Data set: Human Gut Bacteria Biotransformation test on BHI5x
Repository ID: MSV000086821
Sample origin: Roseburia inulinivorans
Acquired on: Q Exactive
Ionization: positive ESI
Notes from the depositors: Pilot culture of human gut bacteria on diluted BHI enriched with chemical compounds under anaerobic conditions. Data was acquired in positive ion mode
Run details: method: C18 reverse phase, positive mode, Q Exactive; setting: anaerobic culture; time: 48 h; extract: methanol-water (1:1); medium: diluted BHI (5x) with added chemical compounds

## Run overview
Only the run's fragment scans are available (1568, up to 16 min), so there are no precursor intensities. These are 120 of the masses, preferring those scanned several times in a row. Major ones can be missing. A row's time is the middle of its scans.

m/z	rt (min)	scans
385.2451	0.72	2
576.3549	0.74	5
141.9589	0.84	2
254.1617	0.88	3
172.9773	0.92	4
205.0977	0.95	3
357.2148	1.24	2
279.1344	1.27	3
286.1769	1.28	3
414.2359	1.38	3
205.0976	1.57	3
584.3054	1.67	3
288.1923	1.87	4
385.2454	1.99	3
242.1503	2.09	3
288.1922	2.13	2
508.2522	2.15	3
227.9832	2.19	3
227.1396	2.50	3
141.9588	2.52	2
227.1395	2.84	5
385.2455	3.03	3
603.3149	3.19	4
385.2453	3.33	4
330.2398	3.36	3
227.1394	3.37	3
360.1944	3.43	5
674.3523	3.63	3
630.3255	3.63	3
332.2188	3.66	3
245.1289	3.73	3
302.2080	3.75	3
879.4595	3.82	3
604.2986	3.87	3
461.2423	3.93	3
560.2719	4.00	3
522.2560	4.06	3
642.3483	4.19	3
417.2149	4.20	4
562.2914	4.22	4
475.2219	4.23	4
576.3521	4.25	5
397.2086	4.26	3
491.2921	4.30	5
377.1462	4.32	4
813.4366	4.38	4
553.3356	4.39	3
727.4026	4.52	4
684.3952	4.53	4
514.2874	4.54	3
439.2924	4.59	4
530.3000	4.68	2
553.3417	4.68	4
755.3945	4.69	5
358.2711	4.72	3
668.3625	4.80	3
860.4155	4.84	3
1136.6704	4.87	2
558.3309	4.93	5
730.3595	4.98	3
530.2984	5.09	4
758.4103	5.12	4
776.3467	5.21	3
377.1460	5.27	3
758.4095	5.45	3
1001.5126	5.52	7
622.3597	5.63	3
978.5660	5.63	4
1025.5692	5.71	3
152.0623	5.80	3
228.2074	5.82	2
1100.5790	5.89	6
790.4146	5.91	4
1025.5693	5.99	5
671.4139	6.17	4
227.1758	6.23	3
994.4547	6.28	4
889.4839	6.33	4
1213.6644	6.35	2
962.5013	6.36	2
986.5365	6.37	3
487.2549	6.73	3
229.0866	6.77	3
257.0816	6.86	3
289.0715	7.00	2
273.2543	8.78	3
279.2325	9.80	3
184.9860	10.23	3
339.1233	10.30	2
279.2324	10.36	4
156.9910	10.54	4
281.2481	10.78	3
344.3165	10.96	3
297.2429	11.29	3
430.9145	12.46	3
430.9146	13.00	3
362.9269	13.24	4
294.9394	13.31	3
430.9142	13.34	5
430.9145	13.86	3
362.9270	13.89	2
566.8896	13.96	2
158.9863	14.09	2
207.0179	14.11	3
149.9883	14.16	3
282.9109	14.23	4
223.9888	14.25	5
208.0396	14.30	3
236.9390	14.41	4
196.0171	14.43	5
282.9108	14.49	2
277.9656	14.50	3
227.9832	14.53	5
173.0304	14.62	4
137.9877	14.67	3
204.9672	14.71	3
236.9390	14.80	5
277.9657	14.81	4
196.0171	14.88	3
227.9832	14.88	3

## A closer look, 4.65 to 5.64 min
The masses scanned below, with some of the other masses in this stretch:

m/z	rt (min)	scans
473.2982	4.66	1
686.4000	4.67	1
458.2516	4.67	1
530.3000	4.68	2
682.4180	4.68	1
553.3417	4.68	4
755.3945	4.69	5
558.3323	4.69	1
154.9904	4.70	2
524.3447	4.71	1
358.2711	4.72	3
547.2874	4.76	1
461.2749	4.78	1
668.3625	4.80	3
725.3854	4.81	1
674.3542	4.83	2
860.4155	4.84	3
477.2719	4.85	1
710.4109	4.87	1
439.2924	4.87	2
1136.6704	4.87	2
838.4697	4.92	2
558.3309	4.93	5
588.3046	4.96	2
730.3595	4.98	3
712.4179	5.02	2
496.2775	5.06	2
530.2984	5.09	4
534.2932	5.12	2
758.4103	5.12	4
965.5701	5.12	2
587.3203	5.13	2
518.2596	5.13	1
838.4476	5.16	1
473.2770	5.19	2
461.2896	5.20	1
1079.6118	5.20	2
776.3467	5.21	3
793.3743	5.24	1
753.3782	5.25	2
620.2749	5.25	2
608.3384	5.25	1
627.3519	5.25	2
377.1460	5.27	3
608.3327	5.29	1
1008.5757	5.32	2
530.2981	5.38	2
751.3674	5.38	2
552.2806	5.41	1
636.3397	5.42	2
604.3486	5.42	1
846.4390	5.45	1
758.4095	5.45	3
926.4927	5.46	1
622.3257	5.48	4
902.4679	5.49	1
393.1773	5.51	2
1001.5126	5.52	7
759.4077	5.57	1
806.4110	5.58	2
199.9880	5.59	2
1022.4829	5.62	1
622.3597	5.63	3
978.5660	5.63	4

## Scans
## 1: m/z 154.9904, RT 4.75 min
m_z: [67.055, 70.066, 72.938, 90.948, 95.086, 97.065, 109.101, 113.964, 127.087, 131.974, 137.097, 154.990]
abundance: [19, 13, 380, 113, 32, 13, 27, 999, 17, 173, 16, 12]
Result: Reads as inorganic or metal-containing ion. Estimated probability 0.80.

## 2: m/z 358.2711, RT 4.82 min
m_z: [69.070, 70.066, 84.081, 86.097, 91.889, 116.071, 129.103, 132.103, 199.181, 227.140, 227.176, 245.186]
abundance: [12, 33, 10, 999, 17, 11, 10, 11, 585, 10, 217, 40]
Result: Ion C18H36N3O4+, likely [M+H]+ of C18H35N3O4; structure open. Estimated probability 0.99.
Assigned peaks:
  86.097 C5H12N+
  199.181 C11H23N2O+
  227.176 C12H23N2O2+
Possible structures for C18H35N3O4 [M+H]+ (probability):
  0.15 Leu-leu-leu, CC(C)CC(N)C(=O)NC(CC(C)C)C(=O)NC(CC(C)C)C(=O)O
  0.04 Ile-Ile-Ile, CCC(C)C(N)C(=O)NC(C(=O)NC(C(=O)O)C(C)CC)C(C)CC
  0.81 not listed

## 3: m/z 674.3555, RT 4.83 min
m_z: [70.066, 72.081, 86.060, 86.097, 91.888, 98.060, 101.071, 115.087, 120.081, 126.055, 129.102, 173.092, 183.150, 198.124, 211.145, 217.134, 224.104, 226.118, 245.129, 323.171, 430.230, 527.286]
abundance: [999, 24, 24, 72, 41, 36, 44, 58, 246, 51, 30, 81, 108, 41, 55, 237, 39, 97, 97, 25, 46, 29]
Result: [M+H]+ of C32H47N7O9; a weak lead is CC(C)C(NC(=O)C(CO)NC(=O)C(CCC(N)=O)NC(=O)C1CCCN1C(=O)C1CCCN1C(=O)C(N)Cc1ccccc1)C(=O)O or something close to it. Estimated probability 0.69. Class: Polypeptides.
Assigned peaks:
  70.066 C4H8N+
  86.097 C5H12N+
  101.071 C4H9N2O+
  115.087 C5H11N2O+
  120.081 C8H10N+
  126.055 C6H8NO2+
  173.092 C7H13N2O3+
  183.150 C10H19N2O+
  198.124 C9H16N3O2+
  211.145 C11H19N2O2+
  217.134 C13H17N2O+
  226.118 C10H16N3O3+
  245.129 C14H17N2O2+
  430.230 C18H32N5O7+

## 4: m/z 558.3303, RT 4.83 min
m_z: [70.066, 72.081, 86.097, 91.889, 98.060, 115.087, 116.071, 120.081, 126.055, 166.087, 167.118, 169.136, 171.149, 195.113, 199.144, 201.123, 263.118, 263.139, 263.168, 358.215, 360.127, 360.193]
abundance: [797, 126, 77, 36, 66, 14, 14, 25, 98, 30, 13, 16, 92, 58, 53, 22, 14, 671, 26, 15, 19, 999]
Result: [M+H]+ of C29H43N5O6; probably CC(C)C(N)C(=O)NC(C(=O)N1CCCC1C(=O)N1CCCC1C(=O)NC(Cc1ccccc1)C(=O)O)C(C)C or a near isomer. Estimated probability 0.77. Class: Polypeptides.
Assigned peaks:
  70.066 C4H8N+
  72.081 C4H10N+
  86.097 C5H12N+
  98.060 C5H8NO+
  126.055 C6H8NO2+
  171.149 C9H19N2O+
  195.113 C10H15N2O2+
  199.144 C10H19N2O2+
  263.139 C14H19N2O3+
  360.193 C19H26N3O4+

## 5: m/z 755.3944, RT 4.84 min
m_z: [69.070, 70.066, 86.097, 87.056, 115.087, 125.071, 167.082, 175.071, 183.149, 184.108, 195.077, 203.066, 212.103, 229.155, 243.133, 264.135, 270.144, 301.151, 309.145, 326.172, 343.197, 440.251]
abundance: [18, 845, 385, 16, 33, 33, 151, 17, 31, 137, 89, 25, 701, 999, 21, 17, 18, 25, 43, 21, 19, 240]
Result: Ion C33H55N8O12+, likely [M+H]+ of C33H54N8O12; structure open. Estimated probability 0.87.
Assigned peaks:
  70.066 C4H8N+
  86.097 C5H12N+
  167.082 C8H11N2O2+
  184.108 C8H14N3O2+
  195.077 C9H11N2O3+
  212.103 C9H14N3O3+
  229.155 C11H21N2O3+
  309.145 C15H21N2O5+

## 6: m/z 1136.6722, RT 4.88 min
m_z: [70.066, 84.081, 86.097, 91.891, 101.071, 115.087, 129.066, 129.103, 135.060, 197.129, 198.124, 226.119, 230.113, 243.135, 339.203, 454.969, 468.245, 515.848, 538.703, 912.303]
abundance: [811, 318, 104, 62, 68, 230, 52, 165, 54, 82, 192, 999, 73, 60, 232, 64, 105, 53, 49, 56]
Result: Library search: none. No confident formula. Small ions: 129.103 C6H13N2O+, 129.066 C5H9N2O2+, 115.087 C5H11N2O+, 101.071 C4H9N2O+, 86.097 C5H12N+, 84.081 C5H10N+, 70.066 C4H8N+.

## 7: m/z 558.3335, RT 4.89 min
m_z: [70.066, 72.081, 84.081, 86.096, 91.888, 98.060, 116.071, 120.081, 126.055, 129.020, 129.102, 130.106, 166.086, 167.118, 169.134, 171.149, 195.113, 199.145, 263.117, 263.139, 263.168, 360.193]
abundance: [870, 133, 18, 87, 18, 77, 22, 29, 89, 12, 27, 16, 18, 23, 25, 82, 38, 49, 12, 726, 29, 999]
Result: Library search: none. Ranked ion formulas (unconfirmed): C34H44N3O4+, score 0.33. Small ions: 171.149 C9H19N2O+, 126.055 C6H8NO2+, 98.060 C5H8NO+, 86.096 C5H12N+, 72.081 C4H10N+, 70.066 C4H8N+.

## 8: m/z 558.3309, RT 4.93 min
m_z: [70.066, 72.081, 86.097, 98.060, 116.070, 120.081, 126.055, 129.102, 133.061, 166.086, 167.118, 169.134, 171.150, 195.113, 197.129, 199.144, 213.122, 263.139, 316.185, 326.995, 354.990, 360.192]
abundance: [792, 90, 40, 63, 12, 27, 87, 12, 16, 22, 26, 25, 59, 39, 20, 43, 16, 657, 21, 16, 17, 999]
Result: [M+H]+ of C29H43N5O6; probably CC(C)C(N)C(=O)NC(C(=O)N1CCCC1C(=O)N1CCCC1C(=O)NC(Cc1ccccc1)C(=O)O)C(C)C or a near isomer. Estimated probability 0.76. Class: Polypeptides.
Assigned peaks:
  70.066 C4H8N+
  72.081 C4H10N+
  98.060 C5H8NO+
  126.055 C6H8NO2+
  171.150 C9H19N2O+
  199.144 C10H19N2O2+
  263.139 C14H19N2O3+
  360.192 C19H26N3O4+

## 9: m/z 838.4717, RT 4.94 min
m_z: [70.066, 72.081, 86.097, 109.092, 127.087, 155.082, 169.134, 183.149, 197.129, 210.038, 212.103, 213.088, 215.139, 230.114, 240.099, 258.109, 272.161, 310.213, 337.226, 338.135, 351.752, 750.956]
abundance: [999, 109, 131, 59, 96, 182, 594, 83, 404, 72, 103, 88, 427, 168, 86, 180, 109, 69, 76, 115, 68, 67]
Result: Ion C38H64N9O12+, likely [M+NH4]+ of C38H60N8O12; structure open. Estimated probability 0.90.
Assigned peaks:
  70.066 C4H8N+
  72.081 C4H10N+
  86.097 C5H12N+
  127.087 C6H11N2O+
  155.082 C7H11N2O2+
  169.134 C9H17N2O+
  183.149 C10H19N2O+
  197.129 C10H17N2O2+
  212.103 C9H14N3O3+
  215.139 C10H19N2O3+
  230.114 C9H16N3O4+
  258.109 C10H16N3O5+
  272.161 C12H22N3O4+
  310.213 C16H28N3O3+
  338.135 C15H20N3O6+
Possible structures for C38H60N8O12 [M+NH4]+ (probability):
  0.21 CC(C)CC(NC(=O)C(NC(=O)C1CCCN1C(=O)C(CCC(=O)O)NC(=O)C1CCC(=O)N1)C(C)C)C(=O)NCC(=O)N1CCCC1C(=O)NC(C(=O)O)C(C)C (in silico)
  0.79 not listed

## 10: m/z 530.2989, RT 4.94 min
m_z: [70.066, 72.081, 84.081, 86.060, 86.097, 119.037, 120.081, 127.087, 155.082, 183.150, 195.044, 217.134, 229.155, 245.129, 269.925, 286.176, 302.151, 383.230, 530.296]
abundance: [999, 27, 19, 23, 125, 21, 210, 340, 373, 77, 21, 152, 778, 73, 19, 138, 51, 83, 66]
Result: [M+H]+ of C27H39N5O6; a weak lead is CCC(C)C(NC(=O)C1CCCN1C(=O)CNC(=O)C1CCCN1C(=O)C(N)Cc1ccccc1)C(=O)O or something close to it. Estimated probability 0.53. Class: Polypeptides.
Assigned peaks:
  70.066 C4H8N+
  86.097 C5H12N+
  120.081 C8H10N+
  127.087 C6H11N2O+
  155.082 C7H11N2O2+
  183.150 C10H19N2O+
  217.134 C13H17N2O+
  229.155 C11H21N2O3+
  245.129 C14H17N2O2+
  286.176 C13H24N3O4+
  302.151 C16H20N3O3+
  383.230 C18H31N4O5+
  530.296 precursor
Possible structures for C27H39N5O6 [M+H]+ (probability):
  0.40 CCC(C)C(NC(=O)C1CCCN1C(=O)CNC(=O)C1CCCN1C(=O)C(N)Cc1ccccc1)C(=O)O
  0.04 CC(C)CC(NC(=O)C1CCCN1C(=O)CNC(=O)C1CCCN1C(=O)C(N)Cc1ccccc1)C(=O)O (in silico)
  0.56 not listed

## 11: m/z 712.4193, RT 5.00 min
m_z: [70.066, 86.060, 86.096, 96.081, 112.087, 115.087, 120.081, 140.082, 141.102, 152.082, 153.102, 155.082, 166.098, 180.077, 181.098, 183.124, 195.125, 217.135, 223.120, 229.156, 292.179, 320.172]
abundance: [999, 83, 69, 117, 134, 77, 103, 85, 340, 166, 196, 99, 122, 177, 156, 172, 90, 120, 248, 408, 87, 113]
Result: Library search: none. No confident formula. Small ions: 166.098 C8H12N3O+, 155.082 C7H11N2O2+, 153.102 C8H13N2O+, 152.082 C7H10N3O+, 141.102 C7H13N2O+, 140.082 C6H10N3O+, 120.081 C8H10N+, 115.087 C5H11N2O+, 112.087 C5H10N3+, 96.081 C6H10N+, 86.096 C5H12N+, 86.060 C4H8NO+, 70.066 C4H8N+.

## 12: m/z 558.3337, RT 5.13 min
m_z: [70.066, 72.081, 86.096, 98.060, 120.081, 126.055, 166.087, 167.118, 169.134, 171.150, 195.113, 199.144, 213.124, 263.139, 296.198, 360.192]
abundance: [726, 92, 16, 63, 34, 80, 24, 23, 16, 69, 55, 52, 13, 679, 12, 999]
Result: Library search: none. Ranked ion formulas (unconfirmed): C34H44N3O4+, score 0.53. The first would be C34H43N3O4 as [M+H]+. Assuming C34H44N3O4+: fragment formulas: 360.192 C19H26N3O4+, 263.139 C14H19N2O3+, 199.144 C10H19N2O2+, 195.113 C10H15N2O2+, 171.150 C9H19N2O+, 126.055 C6H8NO2+, 98.060 C5H8NO+, 72.081 C4H10N+, 70.066 C4H8N+.

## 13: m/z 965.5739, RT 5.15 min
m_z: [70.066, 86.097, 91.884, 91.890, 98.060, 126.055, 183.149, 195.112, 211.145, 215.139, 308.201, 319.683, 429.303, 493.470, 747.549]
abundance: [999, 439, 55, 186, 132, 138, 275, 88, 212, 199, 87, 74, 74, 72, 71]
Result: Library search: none. No confident formula. Small ions: 126.055 C6H8NO2+, 98.060 C5H8NO+, 86.097 C5H12N+, 70.066 C4H8N+.

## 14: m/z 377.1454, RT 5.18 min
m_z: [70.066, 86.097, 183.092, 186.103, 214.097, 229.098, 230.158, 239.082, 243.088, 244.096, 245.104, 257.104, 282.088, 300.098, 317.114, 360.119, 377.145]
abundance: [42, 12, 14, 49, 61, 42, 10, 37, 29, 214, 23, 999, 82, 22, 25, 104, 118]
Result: Likely Riboflavin, Cc1cc2nc3c(=O)[nH]c(=O)nc-3n(CC(O)C(O)C(O)CO)c2cc1C (C17H20N4O6, [M+H]+). Estimated probability 0.81. Class: Pteridines and derivatives.
Assigned peaks:
  70.066 C4H8N+
  186.103 C11H12N3+
  214.097 C12H12N3O+
  229.098 C13H13N2O2+
  244.096 C12H12N4O2+•
  257.104 C13H13N4O2+ from *Cn1c2nc(=O)[nH]c(=O)c-2nc2cc(C)c(C)cc21
  282.088 C15H12N3O3+
  360.119 C17H18N3O6+ (NH3 lost)
  377.145 precursor
Possible structures for C17H20N4O6 [M+H]+ (probability):
  0.81 Riboflavin, Cc1cc2nc3c(=O)[nH]c(=O)nc-3n(CC(O)C(O)C(O)CO)c2cc1C
  0.19 not listed

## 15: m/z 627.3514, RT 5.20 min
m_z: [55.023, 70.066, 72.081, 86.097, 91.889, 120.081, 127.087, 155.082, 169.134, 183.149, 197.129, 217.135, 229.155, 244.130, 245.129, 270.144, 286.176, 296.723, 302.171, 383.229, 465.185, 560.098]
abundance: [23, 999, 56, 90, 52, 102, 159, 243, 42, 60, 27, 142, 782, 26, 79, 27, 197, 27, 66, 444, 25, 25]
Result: [M+H]+ of C32H46N6O7; probably Isoleucine, L-prolyl-phenylalanyl-prolylglycyl-prolyl-, CCC(C)C(NC(=O)C1CCCN1C(=O)CNC(=O)C1CCCN1C(=O)C(Cc1ccccc1)NC(=O)C1CCCN1)C(=O)O or a near isomer. Estimated probability 0.74. Class: Polypeptides.
Assigned peaks:
  70.066 C4H8N+
  72.081 C4H10N+
  86.097 C5H12N+
  120.081 C8H10N+
  127.087 C6H11N2O+
  155.082 C7H11N2O2+
  169.134 C9H17N2O+
  183.149 C10H19N2O+
  217.135 C13H17N2O+
  229.155 C11H21N2O3+
  245.129 C14H17N2O2+
  286.176 C13H24N3O4+
  302.171 C13H24N3O5+
  383.229 C18H31N4O5+

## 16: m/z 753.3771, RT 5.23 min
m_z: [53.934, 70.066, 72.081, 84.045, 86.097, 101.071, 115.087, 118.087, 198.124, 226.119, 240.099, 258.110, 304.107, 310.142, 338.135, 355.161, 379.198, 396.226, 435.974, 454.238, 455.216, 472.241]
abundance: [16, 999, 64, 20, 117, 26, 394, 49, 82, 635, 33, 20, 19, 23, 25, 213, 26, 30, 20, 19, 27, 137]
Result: Ion C33H53N8O12+, likely [M+H]+ of C33H52N8O12; structure open. Estimated probability 0.78. Class: Polypeptides.
Assigned peaks:
  70.066 C4H8N+
  72.081 C4H10N+
  86.097 C5H12N+
  115.087 C5H11N2O+
  118.087 C5H12NO2+
  198.124 C9H16N3O2+
  226.119 C10H16N3O3+
Possible structures for C33H52N8O12 [M+H]+ (probability):
  0.06 CC(C)CC(NC(=O)CNC(=O)C1CCC(=O)N1)C(=O)N1CCCC1C(=O)NC(CCC(N)=O)C(=O)NC(CCC(=O)O)C(=O)NC(C(=O)O)C(C)C (in silico)
  0.04 CCC(C)C(NC(=O)CNC(=O)C1CCC(=O)N1)C(=O)N1CCCC1C(=O)NC(CCC(N)=O)C(=O)NC(CCC(=O)O)C(=O)NC(C(=O)O)C(C)C (in silico)
  0.90 not listed

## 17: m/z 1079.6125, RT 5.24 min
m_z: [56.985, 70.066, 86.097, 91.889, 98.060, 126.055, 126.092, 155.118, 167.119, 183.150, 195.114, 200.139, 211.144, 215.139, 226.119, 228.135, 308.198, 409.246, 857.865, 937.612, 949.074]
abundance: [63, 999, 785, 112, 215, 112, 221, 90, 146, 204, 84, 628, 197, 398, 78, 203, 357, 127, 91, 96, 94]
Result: [M+H]+ of C49H82N12O15; a weak lead is CCC(C)C(NC(=O)C(N)CC(N)=O)C(=O)N1CCCC1C(=O)N1CCCC1C(=O)NC(CC(C)C)C(=O)NC(C(=O)NC(CCC(N)=O)C(=O)NC(C(=O)N1CCCC1C(=O)NC(C(=O)O)C(C)C)C(C)O)C(C)O or something close to it. Estimated probability 0.52.
Assigned peaks:
  70.066 C4H8N+
  86.097 C5H12N+
  98.060 C5H8NO+
  126.055 C6H8NO2+
  126.092 C7H12NO+
  155.118 C8H15N2O+
  167.119 C9H15N2O+
  183.150 C10H19N2O+
  195.114 C10H15N2O2+
  200.139 C9H18N3O2+
  211.144 C11H19N2O2+
  215.139 C10H19N2O3+
  226.119 C10H16N3O3+
  228.135 C10H18N3O3+
  308.198 C16H26N3O3+
  937.612 C45H81N10O11+
Possible structures for C49H82N12O15 [M+H]+ (probability):
  0.25 CCC(C)C(NC(=O)C(N)CC(N)=O)C(=O)N1CCCC1C(=O)N1CCCC1C(=O)NC(CC(C)C)C(=O)NC(C(=O)NC(CCC(N)=O)C(=O)NC(C(=O)N1CCCC1C(=O)NC(C(=O)O)C(C)C)C(C)O)C(C)O
  0.75 not listed

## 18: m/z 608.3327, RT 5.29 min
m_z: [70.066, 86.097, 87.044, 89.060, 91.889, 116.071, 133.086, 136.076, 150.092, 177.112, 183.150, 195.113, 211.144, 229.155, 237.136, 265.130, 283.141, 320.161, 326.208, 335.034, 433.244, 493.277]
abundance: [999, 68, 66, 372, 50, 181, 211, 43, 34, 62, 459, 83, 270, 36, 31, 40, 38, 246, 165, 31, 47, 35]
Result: Best ion formula, uncertain: C29H46N5O9+. The call may need more than this one scan. Estimated probability 0.61.
Assigned peaks:
  70.066 C4H8N+
  86.097 C5H12N+
  87.044 C4H7O2+
  89.060 C4H9O2+
  116.071 C5H10NO2+
  133.086 C6H13O3+
  136.076 C8H10NO+
  177.112 C8H17O4+
  183.150 C10H19N2O+
  195.113 C10H15N2O2+
  211.144 C11H19N2O2+
  265.130 C12H17N4O3+
  320.161 C16H22N3O4+
  326.208 C16H28N3O4+

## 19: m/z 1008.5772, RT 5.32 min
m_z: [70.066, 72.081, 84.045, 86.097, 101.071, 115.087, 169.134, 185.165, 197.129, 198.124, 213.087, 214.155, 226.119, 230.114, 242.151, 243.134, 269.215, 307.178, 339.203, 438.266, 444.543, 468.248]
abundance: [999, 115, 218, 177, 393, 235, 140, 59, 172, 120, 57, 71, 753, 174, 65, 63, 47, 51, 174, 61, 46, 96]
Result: Best ion formula, uncertain: C46H78N11O14+. Estimated probability 0.89.
Assigned peaks:
  70.066 C4H8N+
  72.081 C4H10N+
  84.045 C4H6NO+
  86.097 C5H12N+
  101.071 C4H9N2O+
  115.087 C5H11N2O+
  169.134 C9H17N2O+
  185.165 C10H21N2O+
  197.129 C10H17N2O2+
  198.124 C9H16N3O2+
  213.087 C9H13N2O4+
  214.155 C10H20N3O2+
  226.119 C10H16N3O3+
  230.114 C9H16N3O4+
  242.151 C11H20N3O3+
  243.134 C11H19N2O4+
  438.266 C28H32N5+
  468.248 C22H30N9O3+

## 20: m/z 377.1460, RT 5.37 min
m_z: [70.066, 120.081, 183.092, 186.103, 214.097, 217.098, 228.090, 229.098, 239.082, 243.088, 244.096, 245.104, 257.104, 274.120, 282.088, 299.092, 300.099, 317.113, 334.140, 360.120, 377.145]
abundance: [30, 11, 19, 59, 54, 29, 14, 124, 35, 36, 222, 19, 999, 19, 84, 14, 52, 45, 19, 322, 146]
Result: Likely Riboflavin, Cc1cc2nc3c(=O)[nH]c(=O)nc-3n(CC(O)C(O)C(O)CO)c2cc1C (C17H20N4O6, [M+H]+). Estimated probability 0.81. Class: Pteridines and derivatives.
Assigned peaks:
  186.103 C11H12N3+
  214.097 C12H12N3O+
  229.098 C13H13N2O2+
  244.096 C12H12N4O2+•
  257.104 C13H13N4O2+ from *Cn1c2nc(=O)[nH]c(=O)c-2nc2cc(C)c(C)cc21
  282.088 C15H12N3O3+
  300.099 C15H14N3O4+ (C2H7NO2 lost)
  317.113 C16H17N2O5+ (CH4N2O lost)
  360.120 C17H18N3O6+ (NH3 lost)
  377.145 precursor
Possible structures for C17H20N4O6 [M+H]+ (probability):
  0.81 Riboflavin, Cc1cc2nc3c(=O)[nH]c(=O)nc-3n(CC(O)C(O)C(O)CO)c2cc1C
  0.19 not listed

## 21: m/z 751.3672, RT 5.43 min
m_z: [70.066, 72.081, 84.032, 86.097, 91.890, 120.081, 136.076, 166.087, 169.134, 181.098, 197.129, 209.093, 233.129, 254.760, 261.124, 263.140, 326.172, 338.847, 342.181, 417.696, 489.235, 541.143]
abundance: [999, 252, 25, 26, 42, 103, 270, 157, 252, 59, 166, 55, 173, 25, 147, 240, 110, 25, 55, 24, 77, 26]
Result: [M+H]+ of C38H50N6O10; a weak lead is CC(C)C(NC(=O)C1CCCN1C(=O)C(N)Cc1ccc(O)cc1)C(=O)NC(CCC(=O)O)C(=O)N1CCCC1C(=O)NC(Cc1ccccc1)C(=O)O or something close to it. Estimated probability 0.63. Class: Carboxylic acids and derivatives.
Assigned peaks:
  70.066 C4H8N+
  72.081 C4H10N+
  120.081 C8H10N+
  136.076 C8H10NO+
  166.087 C9H12NO2+
  169.134 C9H17N2O+
  181.098 C9H13N2O2+
  197.129 C10H17N2O2+
  209.093 C10H13N2O3+
  233.129 C13H17N2O2+
  261.124 C14H17N2O3+
  263.140 C14H19N2O3+
  326.172 C15H24N3O5+
  342.181 C19H24N3O3+
  489.235 C24H33N4O7+

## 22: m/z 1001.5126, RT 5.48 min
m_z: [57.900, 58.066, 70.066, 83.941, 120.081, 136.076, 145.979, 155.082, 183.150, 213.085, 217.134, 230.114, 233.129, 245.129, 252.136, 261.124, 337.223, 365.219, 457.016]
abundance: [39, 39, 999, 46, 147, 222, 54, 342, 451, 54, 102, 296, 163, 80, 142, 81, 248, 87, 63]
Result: [M+H]+ of C50H68N10O12; a weak lead is CCC(C)C(NC(=O)C1CCCN1C(=O)CNC(=O)C1CCCN1C(=O)C(Cc1ccccc1)NC(=O)C1CCCN1C(=O)C(N)Cc1ccc(O)cc1)C(=O)N1CCCC1C(=O)NC(CC(N)=O)C(=O)O or something close to it. Estimated probability 0.51.
Assigned peaks:
  70.066 C4H8N+
  120.081 C8H10N+
  136.076 C8H10NO+
  155.082 C7H11N2O2+
  183.150 C10H19N2O+
  217.134 C13H17N2O+
  233.129 C13H17N2O2+
  245.129 C14H17N2O2+
  252.136 C14H20O4+•
  261.124 C14H17N2O3+
  337.223 C16H33O7+
Possible structures for C50H68N10O12 [M+H]+ (probability):
  0.41 CCC(C)C(NC(=O)C1CCCN1C(=O)CNC(=O)C1CCCN1C(=O)C(Cc1ccccc1)NC(=O)C1CCCN1C(=O)C(N)Cc1ccc(O)cc1)C(=O)N1CCCC1C(=O)NC(CC(N)=O)C(=O)O
  0.59 not listed

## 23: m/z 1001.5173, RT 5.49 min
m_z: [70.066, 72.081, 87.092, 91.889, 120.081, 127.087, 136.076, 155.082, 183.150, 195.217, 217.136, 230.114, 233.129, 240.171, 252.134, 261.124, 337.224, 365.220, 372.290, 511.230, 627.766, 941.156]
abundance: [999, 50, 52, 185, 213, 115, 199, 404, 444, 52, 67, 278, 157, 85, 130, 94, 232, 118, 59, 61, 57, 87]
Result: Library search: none. No confident formula. Small ions: 155.082 C7H11N2O2+, 136.076 C8H10NO+, 127.087 C6H11N2O+, 120.081 C8H10N+, 72.081 C4H10N+, 70.066 C4H8N+.

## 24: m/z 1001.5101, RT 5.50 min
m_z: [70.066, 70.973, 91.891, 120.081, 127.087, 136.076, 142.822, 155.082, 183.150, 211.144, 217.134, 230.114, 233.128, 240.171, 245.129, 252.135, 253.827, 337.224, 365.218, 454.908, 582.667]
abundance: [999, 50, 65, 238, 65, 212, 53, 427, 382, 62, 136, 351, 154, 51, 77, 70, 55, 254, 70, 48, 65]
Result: [M+H]+ of C50H68N10O12; a weak lead is CCC(C)C(NC(=O)C1CCCN1C(=O)CNC(=O)C1CCCN1C(=O)C(Cc1ccccc1)NC(=O)C1CCCN1C(=O)C(N)Cc1ccc(O)cc1)C(=O)N1CCCC1C(=O)NC(CC(N)=O)C(=O)O or something close to it. Estimated probability 0.51.
Assigned peaks:
  70.066 C4H8N+
  120.081 C8H10N+
  127.087 C6H11N2O+
  136.076 C8H10NO+
  155.082 C7H11N2O2+
  183.150 C10H19N2O+
  211.144 C11H19N2O2+
  217.134 C13H17N2O+
  233.128 C11H15N5O+•
  240.171 C12H22N3O2+
  245.129 C14H17N2O2+
  252.135 C12H18N3O3+
  337.224 C17H29N4O3+
  365.218 C17H33O8+
Possible structures for C50H68N10O12 [M+H]+ (probability):
  0.41 CCC(C)C(NC(=O)C1CCCN1C(=O)CNC(=O)C1CCCN1C(=O)C(Cc1ccccc1)NC(=O)C1CCCN1C(=O)C(N)Cc1ccc(O)cc1)C(=O)N1CCCC1C(=O)NC(CC(N)=O)C(=O)O
  0.59 not listed

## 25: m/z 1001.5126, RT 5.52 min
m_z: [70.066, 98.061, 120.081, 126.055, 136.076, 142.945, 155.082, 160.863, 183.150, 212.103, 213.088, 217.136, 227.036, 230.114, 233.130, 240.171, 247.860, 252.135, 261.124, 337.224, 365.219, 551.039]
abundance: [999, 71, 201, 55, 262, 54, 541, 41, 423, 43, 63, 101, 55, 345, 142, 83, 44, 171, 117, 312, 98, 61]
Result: [M+H]+ of C50H68N10O12; a weak lead is CCC(C)C(NC(=O)C1CCCN1C(=O)CNC(=O)C1CCCN1C(=O)C(Cc1ccccc1)NC(=O)C1CCCN1C(=O)C(N)Cc1ccc(O)cc1)C(=O)N1CCCC1C(=O)NC(CC(N)=O)C(=O)O or something close to it. Estimated probability 0.51.
Assigned peaks:
  70.066 C4H8N+
  98.061 C5H8NO+
  120.081 C8H10N+
  126.055 C6H8NO2+
  136.076 C8H10NO+
  155.082 C7H11N2O2+
  183.150 C10H19N2O+
  212.103 C9H14N3O3+
  213.088 C9H13N2O4+
  230.114 C9H16N3O4+
  240.171 C12H22N3O2+
  252.135 C12H18N3O3+
  261.124 C14H17N2O3+
  337.224 C17H29N4O3+
Possible structures for C50H68N10O12 [M+H]+ (probability):
  0.41 CCC(C)C(NC(=O)C1CCCN1C(=O)CNC(=O)C1CCCN1C(=O)C(Cc1ccccc1)NC(=O)C1CCCN1C(=O)C(N)Cc1ccc(O)cc1)C(=O)N1CCCC1C(=O)NC(CC(N)=O)C(=O)O
  0.59 not listed

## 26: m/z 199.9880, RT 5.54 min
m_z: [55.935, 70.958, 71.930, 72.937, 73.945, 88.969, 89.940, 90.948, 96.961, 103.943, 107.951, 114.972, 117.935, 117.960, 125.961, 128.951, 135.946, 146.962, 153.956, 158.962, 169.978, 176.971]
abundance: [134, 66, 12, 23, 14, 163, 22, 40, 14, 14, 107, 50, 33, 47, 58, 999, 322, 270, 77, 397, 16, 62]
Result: Reads as inorganic or metal-containing ion. Estimated probability 0.80.

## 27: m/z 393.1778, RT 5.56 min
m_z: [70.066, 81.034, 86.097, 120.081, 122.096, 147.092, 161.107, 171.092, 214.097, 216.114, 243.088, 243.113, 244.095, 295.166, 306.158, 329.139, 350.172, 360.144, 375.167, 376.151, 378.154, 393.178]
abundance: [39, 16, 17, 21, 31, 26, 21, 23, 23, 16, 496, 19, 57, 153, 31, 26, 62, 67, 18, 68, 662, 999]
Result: Likely Cc1cc2c(cc1C)N(CC(O)C(O)C(O)CO)c1[nH]c(=O)[nH]c(=O)c1N2C (C18H24N4O6, [M+H]+). Estimated probability 0.72.
Assigned peaks:
  70.066 C4H8N+
  122.096 C8H12N+
  243.088 C12H11N4O2+
  295.166 C15H23N2O4+ (C3H2N2O2 lost)
  350.172 C17H24N3O5+ (HNCO lost)
  360.144 C17H20N4O5+•
  376.151 C18H22N3O6+ (NH3 lost)
  378.154 C17H22N4O6+•
  393.178 precursor
Possible structures for C18H24N4O6 [M+H]+ (probability):
  0.72 Cc1cc2c(cc1C)N(CC(O)C(O)C(O)CO)c1[nH]c(=O)[nH]c(=O)c1N2C
  0.28 not listed

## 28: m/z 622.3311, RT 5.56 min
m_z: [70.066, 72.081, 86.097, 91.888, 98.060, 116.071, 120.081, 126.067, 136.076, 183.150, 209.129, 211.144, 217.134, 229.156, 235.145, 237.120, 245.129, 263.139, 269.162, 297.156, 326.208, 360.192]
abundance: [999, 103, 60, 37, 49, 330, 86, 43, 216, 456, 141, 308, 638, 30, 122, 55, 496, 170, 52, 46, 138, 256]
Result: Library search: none. No confident formula. Small ions: 136.076 C8H10NO+, 120.081 C8H10N+, 116.071 C5H10NO2+, 86.097 C5H12N+, 72.081 C4H10N+, 70.066 C4H8N+.

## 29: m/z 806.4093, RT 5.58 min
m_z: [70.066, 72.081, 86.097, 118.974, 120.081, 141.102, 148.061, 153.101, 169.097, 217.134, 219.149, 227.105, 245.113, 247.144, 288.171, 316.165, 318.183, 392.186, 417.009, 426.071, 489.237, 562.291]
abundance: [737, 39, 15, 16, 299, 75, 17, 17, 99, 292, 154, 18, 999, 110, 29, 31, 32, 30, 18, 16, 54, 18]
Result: [M+H]+ of C41H55N7O10; probably CC(NC(=O)C(NC(=O)C(N)Cc1ccccc1)C(C)C)C(=O)N1CCCC1C(=O)NC(Cc1ccccc1)C(=O)N1CCCC1C(=O)NC(CCC(=O)O)C(=O)O or a near isomer. Estimated probability 0.74. Class: Carboxylic acids and derivatives.
Assigned peaks:
  70.066 C4H8N+
  120.081 C8H10N+
  141.102 C7H13N2O+
  169.097 C8H13N2O2+
  217.134 C13H17N2O+
  219.149 C13H19N2O+
  247.144 C14H19N2O2+

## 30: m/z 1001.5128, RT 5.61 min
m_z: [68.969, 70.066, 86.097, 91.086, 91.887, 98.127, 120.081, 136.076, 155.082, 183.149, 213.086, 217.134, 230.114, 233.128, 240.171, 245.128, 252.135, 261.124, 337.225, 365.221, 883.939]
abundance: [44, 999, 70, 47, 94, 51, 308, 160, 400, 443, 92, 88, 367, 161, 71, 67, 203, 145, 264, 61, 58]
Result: [M+H]+ of C50H68N10O12; a weak lead is CCC(C)C(NC(=O)C1CCCN1C(=O)CNC(=O)C1CCCN1C(=O)C(Cc1ccccc1)NC(=O)C1CCCN1C(=O)C(N)Cc1ccc(O)cc1)C(=O)N1CCCC1C(=O)NC(CC(N)=O)C(=O)O or something close to it. Estimated probability 0.51.
Assigned peaks:
  70.066 C4H8N+
  86.097 C5H12N+
  91.086 C3H11N2O+
  120.081 C8H10N+
  136.076 C8H10NO+
  155.082 C7H11N2O2+
  183.149 C10H19N2O+
  217.134 C13H17N2O+
  230.114 C9H16N3O4+
  233.128 C13H17N2O2+
  240.171 C12H22N3O2+
  252.135 C12H18N3O3+
  261.124 C14H17N2O3+
  337.225 C17H29N4O3+
  365.221 C19H25N8+
Possible structures for C50H68N10O12 [M+H]+ (probability):
  0.41 CCC(C)C(NC(=O)C1CCCN1C(=O)CNC(=O)C1CCCN1C(=O)C(Cc1ccccc1)NC(=O)C1CCCN1C(=O)C(N)Cc1ccc(O)cc1)C(=O)N1CCCC1C(=O)NC(CC(N)=O)C(=O)O
  0.59 not listed

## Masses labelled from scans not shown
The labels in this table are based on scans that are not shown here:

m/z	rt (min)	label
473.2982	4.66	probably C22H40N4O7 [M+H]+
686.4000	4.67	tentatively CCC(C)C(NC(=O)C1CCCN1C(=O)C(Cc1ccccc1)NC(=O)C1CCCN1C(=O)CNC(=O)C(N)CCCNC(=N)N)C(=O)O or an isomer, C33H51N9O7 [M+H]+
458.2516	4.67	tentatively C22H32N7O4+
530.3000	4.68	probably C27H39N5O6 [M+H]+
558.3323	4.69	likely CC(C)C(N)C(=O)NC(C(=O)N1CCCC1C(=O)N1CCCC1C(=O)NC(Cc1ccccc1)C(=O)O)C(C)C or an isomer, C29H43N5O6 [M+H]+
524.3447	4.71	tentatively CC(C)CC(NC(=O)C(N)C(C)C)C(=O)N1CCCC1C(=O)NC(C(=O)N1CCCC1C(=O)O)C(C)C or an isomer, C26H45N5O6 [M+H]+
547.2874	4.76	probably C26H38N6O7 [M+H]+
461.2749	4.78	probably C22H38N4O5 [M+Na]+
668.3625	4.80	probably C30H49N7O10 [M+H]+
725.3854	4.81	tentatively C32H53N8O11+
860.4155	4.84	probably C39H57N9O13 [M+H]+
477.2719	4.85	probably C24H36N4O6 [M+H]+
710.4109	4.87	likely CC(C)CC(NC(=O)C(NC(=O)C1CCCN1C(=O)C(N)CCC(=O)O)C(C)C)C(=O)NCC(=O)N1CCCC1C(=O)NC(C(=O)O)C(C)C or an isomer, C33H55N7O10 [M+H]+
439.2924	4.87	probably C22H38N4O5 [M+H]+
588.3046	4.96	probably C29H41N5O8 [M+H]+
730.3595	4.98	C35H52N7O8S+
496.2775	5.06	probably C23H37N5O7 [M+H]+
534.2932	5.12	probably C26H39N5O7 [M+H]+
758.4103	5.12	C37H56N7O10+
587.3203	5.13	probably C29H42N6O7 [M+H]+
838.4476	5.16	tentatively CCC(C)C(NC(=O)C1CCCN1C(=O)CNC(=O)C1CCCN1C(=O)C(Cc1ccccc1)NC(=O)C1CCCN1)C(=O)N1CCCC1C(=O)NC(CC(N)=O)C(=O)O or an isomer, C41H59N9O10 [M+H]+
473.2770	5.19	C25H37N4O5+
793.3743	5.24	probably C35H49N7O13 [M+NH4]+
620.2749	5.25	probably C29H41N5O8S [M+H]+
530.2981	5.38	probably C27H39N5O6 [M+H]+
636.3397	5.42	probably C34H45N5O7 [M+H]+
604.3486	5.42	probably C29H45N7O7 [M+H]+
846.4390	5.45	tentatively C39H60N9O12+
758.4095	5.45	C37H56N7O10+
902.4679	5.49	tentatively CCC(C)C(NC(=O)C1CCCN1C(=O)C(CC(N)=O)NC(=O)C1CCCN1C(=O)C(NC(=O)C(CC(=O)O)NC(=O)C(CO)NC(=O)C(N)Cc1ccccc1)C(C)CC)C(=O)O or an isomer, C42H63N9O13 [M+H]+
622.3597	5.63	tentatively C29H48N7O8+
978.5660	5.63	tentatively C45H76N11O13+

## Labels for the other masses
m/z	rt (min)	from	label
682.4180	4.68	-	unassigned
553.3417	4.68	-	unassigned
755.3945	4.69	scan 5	probably C33H54N8O12 [M+H]+
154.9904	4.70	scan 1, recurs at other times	probably an inorganic or metal-containing ion (perhaps background, or a peak's tail)
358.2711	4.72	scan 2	probably C18H35N3O4 [M+H]+
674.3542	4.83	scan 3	tentatively CC(C)C(NC(=O)C(CO)NC(=O)C(CCC(N)=O)NC(=O)C1CCCN1C(=O)C1CCCN1C(=O)C(N)Cc1ccccc1)C(=O)O or an isomer, C32H47N7O9 [M+H]+
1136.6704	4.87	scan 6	unassigned
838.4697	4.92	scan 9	probably C38H60N8O12 [M+NH4]+
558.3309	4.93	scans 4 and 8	likely CC(C)C(N)C(=O)NC(C(=O)N1CCCC1C(=O)N1CCCC1C(=O)NC(Cc1ccccc1)C(=O)O)C(C)C or an isomer, C29H43N5O6 [M+H]+
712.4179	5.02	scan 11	unassigned
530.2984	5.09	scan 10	tentatively CCC(C)C(NC(=O)C1CCCN1C(=O)CNC(=O)C1CCCN1C(=O)C(N)Cc1ccccc1)C(=O)O or an isomer, C27H39N5O6 [M+H]+
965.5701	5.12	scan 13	unassigned
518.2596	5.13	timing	probably [M+Na]+ of the molecule that gives 496.2775 (C23H37N5O7)
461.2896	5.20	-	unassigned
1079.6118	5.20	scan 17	tentatively CCC(C)C(NC(=O)C(N)CC(N)=O)C(=O)N1CCCC1C(=O)N1CCCC1C(=O)NC(CC(C)C)C(=O)NC(C(=O)NC(CCC(N)=O)C(=O)NC(C(=O)N1CCCC1C(=O)NC(C(=O)O)C(C)C)C(C)O)C(C)O or an isomer, C49H82N12O15 [M+H]+
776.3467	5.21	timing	probably [M+H]+ of the molecule that gives 793.3743 (C35H49N7O13)
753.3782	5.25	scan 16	probably C33H52N8O12 [M+H]+
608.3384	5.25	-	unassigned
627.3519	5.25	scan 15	likely Isoleucine, L-prolyl-phenylalanyl-prolylglycyl-prolyl- or an isomer, C32H46N6O7 [M+H]+
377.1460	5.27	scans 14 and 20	likely Riboflavin, C17H20N4O6 [M+H]+
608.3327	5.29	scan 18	tentatively C29H46N5O9+
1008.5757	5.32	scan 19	tentatively C46H78N11O14+
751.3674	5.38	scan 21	tentatively CC(C)C(NC(=O)C1CCCN1C(=O)C(N)Cc1ccc(O)cc1)C(=O)NC(CCC(=O)O)C(=O)N1CCCC1C(=O)NC(Cc1ccccc1)C(=O)O or an isomer, C38H50N6O10 [M+H]+
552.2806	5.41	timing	probably [M+Na]+ of the molecule that gives 530.2981 (C27H39N5O6)
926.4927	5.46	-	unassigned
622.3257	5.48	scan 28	unassigned
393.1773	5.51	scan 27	likely Cc1cc2c(cc1C)N(CC(O)C(O)C(O)CO)c1[nH]c(=O)[nH]c(=O)c1N2C, C18H24N4O6 [M+H]+
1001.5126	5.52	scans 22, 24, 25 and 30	tentatively CCC(C)C(NC(=O)C1CCCN1C(=O)CNC(=O)C1CCCN1C(=O)C(Cc1ccccc1)NC(=O)C1CCCN1C(=O)C(N)Cc1ccc(O)cc1)C(=O)N1CCCC1C(=O)NC(CC(N)=O)C(=O)O or an isomer, C50H68N10O12 [M+H]+
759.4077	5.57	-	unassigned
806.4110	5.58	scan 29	likely CC(NC(=O)C(NC(=O)C(N)Cc1ccccc1)C(C)C)C(=O)N1CCCC1C(=O)NC(Cc1ccccc1)C(=O)N1CCCC1C(=O)NC(CCC(=O)O)C(=O)O or an isomer, C41H55N7O10 [M+H]+
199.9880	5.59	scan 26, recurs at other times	probably an inorganic or metal-containing ion (perhaps background, or a peak's tail)
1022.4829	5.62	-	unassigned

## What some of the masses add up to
- At 5.06 min, 2 masses probably come from one molecule, C23H37N5O7: 496.2775 [M+H]+ and 518.2596 [M+Na]+.
- At 5.24 min, 2 masses probably come from one molecule, C35H49N7O13: 793.3743 [M+NH4]+ and 776.3467 [M+H]+.
- At 5.38 min, 2 masses probably come from one molecule, C27H39N5O6: 530.2981 [M+H]+ and 552.2806 [M+Na]+.